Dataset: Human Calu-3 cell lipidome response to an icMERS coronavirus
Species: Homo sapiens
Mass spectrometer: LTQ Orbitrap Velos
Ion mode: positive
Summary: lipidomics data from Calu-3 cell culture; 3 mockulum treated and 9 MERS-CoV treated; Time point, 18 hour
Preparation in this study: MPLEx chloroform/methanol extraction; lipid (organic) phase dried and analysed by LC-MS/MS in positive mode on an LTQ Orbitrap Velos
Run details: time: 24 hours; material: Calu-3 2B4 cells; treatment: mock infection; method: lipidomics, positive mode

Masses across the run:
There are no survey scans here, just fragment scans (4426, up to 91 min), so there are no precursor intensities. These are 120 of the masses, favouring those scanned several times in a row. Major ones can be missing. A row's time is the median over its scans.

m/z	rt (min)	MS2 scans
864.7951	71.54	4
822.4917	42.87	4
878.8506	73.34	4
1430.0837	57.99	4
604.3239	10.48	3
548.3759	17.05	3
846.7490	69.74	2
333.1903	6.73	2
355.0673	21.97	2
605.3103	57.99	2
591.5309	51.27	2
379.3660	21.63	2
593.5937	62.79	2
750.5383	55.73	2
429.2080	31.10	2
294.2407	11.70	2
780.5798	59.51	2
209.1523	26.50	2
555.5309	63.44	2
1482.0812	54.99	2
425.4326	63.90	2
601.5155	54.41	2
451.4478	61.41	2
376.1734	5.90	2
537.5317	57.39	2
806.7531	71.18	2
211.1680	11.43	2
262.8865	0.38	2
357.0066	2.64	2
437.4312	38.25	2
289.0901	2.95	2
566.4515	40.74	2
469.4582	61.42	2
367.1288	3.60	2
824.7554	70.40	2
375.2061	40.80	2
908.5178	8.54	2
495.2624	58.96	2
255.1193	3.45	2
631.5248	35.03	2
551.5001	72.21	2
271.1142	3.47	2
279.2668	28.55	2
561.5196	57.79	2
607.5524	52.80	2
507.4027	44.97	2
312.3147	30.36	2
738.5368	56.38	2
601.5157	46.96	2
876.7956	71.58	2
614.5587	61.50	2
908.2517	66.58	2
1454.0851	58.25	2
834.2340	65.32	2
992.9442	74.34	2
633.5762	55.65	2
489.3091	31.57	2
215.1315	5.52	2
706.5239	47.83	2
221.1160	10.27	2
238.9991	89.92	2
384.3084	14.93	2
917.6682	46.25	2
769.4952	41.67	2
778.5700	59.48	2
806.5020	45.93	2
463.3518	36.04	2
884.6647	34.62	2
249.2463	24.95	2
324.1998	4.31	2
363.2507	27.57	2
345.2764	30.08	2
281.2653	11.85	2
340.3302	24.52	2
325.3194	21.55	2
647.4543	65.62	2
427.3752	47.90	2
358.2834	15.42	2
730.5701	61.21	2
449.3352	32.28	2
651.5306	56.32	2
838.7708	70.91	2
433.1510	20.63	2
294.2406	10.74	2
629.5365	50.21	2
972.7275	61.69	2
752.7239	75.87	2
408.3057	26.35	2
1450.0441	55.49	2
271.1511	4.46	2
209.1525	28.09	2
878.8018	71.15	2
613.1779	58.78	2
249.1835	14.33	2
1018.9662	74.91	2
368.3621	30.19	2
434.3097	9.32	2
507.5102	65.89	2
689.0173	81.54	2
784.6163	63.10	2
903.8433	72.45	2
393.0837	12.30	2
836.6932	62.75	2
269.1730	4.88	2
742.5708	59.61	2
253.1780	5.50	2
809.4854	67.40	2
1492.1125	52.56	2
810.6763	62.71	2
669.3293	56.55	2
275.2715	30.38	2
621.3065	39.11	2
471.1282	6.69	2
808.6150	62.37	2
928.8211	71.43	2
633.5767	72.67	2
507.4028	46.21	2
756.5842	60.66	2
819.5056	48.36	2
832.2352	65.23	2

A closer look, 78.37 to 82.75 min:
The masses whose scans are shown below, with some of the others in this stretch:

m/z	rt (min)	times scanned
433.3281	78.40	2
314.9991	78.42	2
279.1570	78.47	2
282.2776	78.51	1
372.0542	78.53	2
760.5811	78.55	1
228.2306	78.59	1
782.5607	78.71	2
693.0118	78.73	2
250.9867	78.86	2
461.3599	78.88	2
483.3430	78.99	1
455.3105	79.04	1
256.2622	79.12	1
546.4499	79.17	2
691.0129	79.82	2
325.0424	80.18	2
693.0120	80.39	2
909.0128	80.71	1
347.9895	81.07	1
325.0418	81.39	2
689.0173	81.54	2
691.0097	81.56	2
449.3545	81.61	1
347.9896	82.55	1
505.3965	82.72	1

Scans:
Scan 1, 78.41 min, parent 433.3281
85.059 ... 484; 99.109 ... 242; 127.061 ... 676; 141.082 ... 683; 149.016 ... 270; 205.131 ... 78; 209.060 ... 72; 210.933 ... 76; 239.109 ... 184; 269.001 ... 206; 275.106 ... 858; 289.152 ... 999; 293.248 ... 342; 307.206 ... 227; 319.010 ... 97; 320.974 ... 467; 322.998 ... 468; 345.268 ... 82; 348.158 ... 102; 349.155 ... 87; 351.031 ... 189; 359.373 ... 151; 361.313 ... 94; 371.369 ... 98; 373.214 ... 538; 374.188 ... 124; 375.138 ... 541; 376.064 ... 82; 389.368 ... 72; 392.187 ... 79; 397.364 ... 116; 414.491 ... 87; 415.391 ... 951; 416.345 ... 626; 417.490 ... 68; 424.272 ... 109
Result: Best ion formula, uncertain: C27H45O4+. Much of the strong signal is not assigned to this ion.

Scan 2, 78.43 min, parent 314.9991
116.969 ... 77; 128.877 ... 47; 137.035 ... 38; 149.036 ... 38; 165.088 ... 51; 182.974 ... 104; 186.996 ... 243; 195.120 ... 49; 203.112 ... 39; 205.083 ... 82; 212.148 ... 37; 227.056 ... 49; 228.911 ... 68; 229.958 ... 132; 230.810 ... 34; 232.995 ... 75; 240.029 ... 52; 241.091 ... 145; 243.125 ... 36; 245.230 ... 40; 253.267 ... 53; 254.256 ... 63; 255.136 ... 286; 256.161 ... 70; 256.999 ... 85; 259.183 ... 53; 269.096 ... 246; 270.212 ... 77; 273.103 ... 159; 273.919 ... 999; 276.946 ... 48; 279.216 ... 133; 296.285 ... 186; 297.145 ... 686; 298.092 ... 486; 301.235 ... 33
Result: Likely inorganic or metal-containing ion. This scan alone may not settle the call.

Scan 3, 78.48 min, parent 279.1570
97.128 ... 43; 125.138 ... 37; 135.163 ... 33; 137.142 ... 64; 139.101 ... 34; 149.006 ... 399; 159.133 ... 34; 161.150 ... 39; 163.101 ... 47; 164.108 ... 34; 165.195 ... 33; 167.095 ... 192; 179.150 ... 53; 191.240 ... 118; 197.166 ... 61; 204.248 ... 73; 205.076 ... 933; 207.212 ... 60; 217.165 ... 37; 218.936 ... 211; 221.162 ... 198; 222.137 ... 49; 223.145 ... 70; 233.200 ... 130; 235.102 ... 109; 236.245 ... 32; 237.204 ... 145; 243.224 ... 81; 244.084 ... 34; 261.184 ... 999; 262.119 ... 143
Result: Ion formula C16H23O4+; adduct and structure open. This scan alone may not settle the call. Much of the strong signal is not assigned to this ion.

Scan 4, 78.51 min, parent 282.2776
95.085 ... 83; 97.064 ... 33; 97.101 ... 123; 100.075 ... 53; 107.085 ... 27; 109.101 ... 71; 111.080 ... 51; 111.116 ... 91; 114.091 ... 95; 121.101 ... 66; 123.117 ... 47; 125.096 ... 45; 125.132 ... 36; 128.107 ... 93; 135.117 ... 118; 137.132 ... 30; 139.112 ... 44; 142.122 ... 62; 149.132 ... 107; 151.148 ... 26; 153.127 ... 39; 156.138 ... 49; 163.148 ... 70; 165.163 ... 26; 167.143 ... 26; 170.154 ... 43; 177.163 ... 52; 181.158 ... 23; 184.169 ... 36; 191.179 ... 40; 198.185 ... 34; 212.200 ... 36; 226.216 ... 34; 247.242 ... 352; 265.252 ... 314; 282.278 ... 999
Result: Tentatively the lipid FA 18:1 amide (C18H35NO, [M+H]+).
Assigned peaks: m/z 95.085 C7H11+ | m/z 97.064 C6H9O+ | m/z 97.101 C7H13+ | m/z 100.075 C5H10NO+ | m/z 107.085 C8H11+ | m/z 109.101 C8H13+ | m/z 111.080 C7H11O+ | m/z 111.116 C8H15+ | m/z 114.091 C6H12NO+ | m/z 121.101 C9H13+ | m/z 123.117 C9H15+ | m/z 125.096 C8H13O+ | m/z 125.132 C9H17+ | m/z 128.107 C7H14NO+ | m/z 135.117 C10H15+ | m/z 137.132 C10H17+ | m/z 139.112 C9H15O+ | m/z 142.122 C8H16NO+ | m/z 149.132 C11H17+ | m/z 151.148 C11H19+ | m/z 153.127 C10H17O+ | m/z 156.138 C9H18NO+ | m/z 165.163 C12H21+ | m/z 167.143 C11H19O+ | m/z 170.154 C10H20NO+ | m/z 181.158 C12H21O+ | m/z 184.169 C11H22NO+ loss of C7H14 | m/z 198.185 C12H24NO+ loss of C6H12 | m/z 212.200 C13H26NO+ loss of C5H10 | m/z 226.216 C14H28NO+ loss of C4H8 | m/z 247.242 C18H31+ loss of H2O + NH3 | m/z 265.252 C18H33O+ loss of NH3 | m/z 282.278 C18H36NO+ precursor

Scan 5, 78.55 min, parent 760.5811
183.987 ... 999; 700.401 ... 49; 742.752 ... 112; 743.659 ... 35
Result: Ion formula C42H83NO8P+; adduct and structure open. This scan alone may not settle the call.

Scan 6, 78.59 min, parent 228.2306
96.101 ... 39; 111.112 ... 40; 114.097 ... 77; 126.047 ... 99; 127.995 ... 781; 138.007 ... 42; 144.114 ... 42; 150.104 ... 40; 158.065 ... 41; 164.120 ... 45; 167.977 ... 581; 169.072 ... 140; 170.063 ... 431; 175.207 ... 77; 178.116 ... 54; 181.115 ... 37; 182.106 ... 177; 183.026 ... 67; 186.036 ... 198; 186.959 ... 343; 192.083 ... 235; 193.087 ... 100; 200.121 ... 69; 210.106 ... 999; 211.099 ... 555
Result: Best ion formula, uncertain: C14H30NO+. This scan alone may not settle the call. Much of the strong signal is not assigned to this ion.

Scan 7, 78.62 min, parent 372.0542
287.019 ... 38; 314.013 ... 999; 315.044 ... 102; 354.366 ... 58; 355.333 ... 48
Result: Likely inorganic or metal-containing ion. This scan alone may not settle the call.

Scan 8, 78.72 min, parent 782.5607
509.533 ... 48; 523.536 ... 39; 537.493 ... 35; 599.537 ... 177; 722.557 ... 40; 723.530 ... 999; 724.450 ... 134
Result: [M+Na]+ of PC 34:1, C42H82NO8P. This scan alone may not settle the call.

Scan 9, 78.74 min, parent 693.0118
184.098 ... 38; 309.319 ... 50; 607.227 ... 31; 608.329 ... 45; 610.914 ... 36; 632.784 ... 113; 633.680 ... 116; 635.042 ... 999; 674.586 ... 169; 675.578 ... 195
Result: Likely inorganic or metal-containing ion. This scan alone may not settle the call.

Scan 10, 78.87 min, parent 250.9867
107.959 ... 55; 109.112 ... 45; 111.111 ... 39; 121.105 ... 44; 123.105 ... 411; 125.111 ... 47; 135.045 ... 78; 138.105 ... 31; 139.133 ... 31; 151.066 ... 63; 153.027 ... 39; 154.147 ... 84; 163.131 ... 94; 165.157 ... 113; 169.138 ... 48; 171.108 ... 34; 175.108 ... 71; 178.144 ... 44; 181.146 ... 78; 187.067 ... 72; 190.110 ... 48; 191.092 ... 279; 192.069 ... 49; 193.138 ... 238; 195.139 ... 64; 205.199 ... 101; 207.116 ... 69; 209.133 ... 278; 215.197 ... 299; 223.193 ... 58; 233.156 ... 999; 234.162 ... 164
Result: Likely inorganic or metal-containing ion. This scan alone may not settle the call.

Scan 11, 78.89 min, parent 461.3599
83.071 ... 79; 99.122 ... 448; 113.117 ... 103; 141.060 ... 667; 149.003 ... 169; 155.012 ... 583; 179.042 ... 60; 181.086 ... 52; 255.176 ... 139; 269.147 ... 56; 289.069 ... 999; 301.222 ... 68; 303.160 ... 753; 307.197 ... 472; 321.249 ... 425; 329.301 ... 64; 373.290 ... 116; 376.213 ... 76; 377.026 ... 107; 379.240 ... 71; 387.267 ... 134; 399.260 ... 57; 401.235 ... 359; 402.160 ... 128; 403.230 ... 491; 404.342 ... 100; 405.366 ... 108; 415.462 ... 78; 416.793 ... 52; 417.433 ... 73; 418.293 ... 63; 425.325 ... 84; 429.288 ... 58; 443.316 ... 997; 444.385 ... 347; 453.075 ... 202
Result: Best ion formula, uncertain: C29H49O4+. This scan alone may not settle the call. Much of the strong signal is not assigned to this ion.

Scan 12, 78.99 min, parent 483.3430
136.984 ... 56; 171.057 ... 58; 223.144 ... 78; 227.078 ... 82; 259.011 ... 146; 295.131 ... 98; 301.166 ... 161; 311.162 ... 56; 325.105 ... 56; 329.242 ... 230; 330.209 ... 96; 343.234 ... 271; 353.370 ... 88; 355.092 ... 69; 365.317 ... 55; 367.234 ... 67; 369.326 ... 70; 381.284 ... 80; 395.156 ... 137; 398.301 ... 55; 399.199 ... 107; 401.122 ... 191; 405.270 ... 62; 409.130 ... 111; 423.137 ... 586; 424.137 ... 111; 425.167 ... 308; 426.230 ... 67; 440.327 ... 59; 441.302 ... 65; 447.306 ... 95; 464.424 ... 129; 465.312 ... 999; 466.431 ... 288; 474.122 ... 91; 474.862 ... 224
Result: Best ion formula, uncertain: C29H48NaO4+. This scan alone may not settle the call.

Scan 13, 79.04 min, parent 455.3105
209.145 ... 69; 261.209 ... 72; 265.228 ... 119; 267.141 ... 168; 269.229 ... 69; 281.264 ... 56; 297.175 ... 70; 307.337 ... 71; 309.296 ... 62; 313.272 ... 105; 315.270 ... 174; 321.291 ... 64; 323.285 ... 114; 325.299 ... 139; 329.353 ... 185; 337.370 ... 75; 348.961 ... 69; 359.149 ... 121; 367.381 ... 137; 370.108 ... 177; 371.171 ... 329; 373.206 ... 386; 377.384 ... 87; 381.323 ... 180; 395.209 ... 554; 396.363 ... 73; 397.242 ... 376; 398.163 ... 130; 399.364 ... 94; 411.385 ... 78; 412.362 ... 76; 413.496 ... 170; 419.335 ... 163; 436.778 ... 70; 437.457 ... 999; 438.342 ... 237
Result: Best ion formula, uncertain: C27H44NaO4+. Another ion of the same compound would help confirm this.

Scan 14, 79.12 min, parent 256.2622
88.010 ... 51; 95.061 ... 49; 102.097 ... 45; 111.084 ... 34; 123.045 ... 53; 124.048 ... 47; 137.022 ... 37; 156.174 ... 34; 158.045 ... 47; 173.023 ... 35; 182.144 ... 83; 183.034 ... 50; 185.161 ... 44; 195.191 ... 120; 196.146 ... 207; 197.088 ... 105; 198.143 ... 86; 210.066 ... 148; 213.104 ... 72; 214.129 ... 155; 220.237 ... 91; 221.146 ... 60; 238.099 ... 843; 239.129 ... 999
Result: Best ion formula, uncertain: C16H34NO+. This scan alone may not settle the call. Much of the strong signal is not assigned to this ion.

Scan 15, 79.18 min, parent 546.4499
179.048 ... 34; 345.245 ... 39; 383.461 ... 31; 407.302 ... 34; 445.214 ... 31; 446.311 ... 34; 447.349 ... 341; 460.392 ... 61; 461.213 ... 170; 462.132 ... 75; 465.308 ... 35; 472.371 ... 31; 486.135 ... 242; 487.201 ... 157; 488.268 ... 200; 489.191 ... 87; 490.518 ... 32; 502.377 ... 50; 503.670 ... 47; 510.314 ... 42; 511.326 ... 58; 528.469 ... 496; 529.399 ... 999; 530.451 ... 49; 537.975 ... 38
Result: Best ion formula, uncertain: C34H60NO4+. This scan alone may not settle the call.

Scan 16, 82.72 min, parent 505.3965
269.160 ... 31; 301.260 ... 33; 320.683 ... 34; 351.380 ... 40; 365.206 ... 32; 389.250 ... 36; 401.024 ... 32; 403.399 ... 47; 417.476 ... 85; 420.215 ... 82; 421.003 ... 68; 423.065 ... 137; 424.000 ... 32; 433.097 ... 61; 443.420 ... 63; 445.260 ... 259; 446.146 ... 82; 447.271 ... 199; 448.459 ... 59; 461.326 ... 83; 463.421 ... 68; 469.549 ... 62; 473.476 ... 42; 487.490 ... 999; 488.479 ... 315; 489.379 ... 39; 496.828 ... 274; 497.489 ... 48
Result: Best ion formula, uncertain: C30H53N2O4+. This scan alone may not settle the call. Much of the strong signal is not assigned to this ion.

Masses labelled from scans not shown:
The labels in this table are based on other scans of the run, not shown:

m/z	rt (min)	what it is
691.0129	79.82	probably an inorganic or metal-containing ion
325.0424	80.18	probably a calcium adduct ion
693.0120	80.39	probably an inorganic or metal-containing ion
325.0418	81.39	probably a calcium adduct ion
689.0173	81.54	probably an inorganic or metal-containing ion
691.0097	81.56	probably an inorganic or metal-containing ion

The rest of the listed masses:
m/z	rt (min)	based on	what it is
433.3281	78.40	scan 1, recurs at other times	tentatively C27H45O4+ (the spectrum may be mixed) (perhaps background, or a peak's tail)
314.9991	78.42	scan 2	probably an inorganic or metal-containing ion
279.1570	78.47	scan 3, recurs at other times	probably C16H23O4+ (the spectrum may be mixed) (perhaps background, or a peak's tail)
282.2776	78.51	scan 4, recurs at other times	tentatively FA 18:1 amide, C18H35NO [M+H]+, usually a lab contaminant (perhaps background, or a peak's tail)
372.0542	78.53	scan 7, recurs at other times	probably an inorganic or metal-containing ion (perhaps background, or a peak's tail)
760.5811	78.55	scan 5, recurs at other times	probably C42H83NO8P+ (perhaps background, or a peak's tail)
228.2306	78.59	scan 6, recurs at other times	tentatively C14H30NO+ (the spectrum may be mixed) (perhaps background, or a peak's tail)
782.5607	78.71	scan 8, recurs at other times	likely PC 34:1, C42H82NO8P [M+Na]+ (perhaps background, or a peak's tail)
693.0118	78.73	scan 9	probably an inorganic or metal-containing ion
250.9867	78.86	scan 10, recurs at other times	probably an inorganic or metal-containing ion (perhaps background, or a peak's tail)
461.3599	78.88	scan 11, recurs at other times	tentatively C29H49O4+ (the spectrum may be mixed) (perhaps background, or a peak's tail)
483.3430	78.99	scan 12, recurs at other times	tentatively C29H48NaO4+ (perhaps background, or a peak's tail)
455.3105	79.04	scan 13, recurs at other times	tentatively C27H44NaO4+ (perhaps background, or a peak's tail)
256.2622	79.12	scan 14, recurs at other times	tentatively C16H34NO+ (the spectrum may be mixed) (perhaps background, or a peak's tail)
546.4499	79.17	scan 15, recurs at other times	tentatively C34H60NO4+ (perhaps background, or a peak's tail)
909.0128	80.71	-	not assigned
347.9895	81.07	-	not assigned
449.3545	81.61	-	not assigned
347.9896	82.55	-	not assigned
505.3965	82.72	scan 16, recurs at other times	tentatively C30H53N2O4+ (the spectrum may be mixed) (perhaps background, or a peak's tail)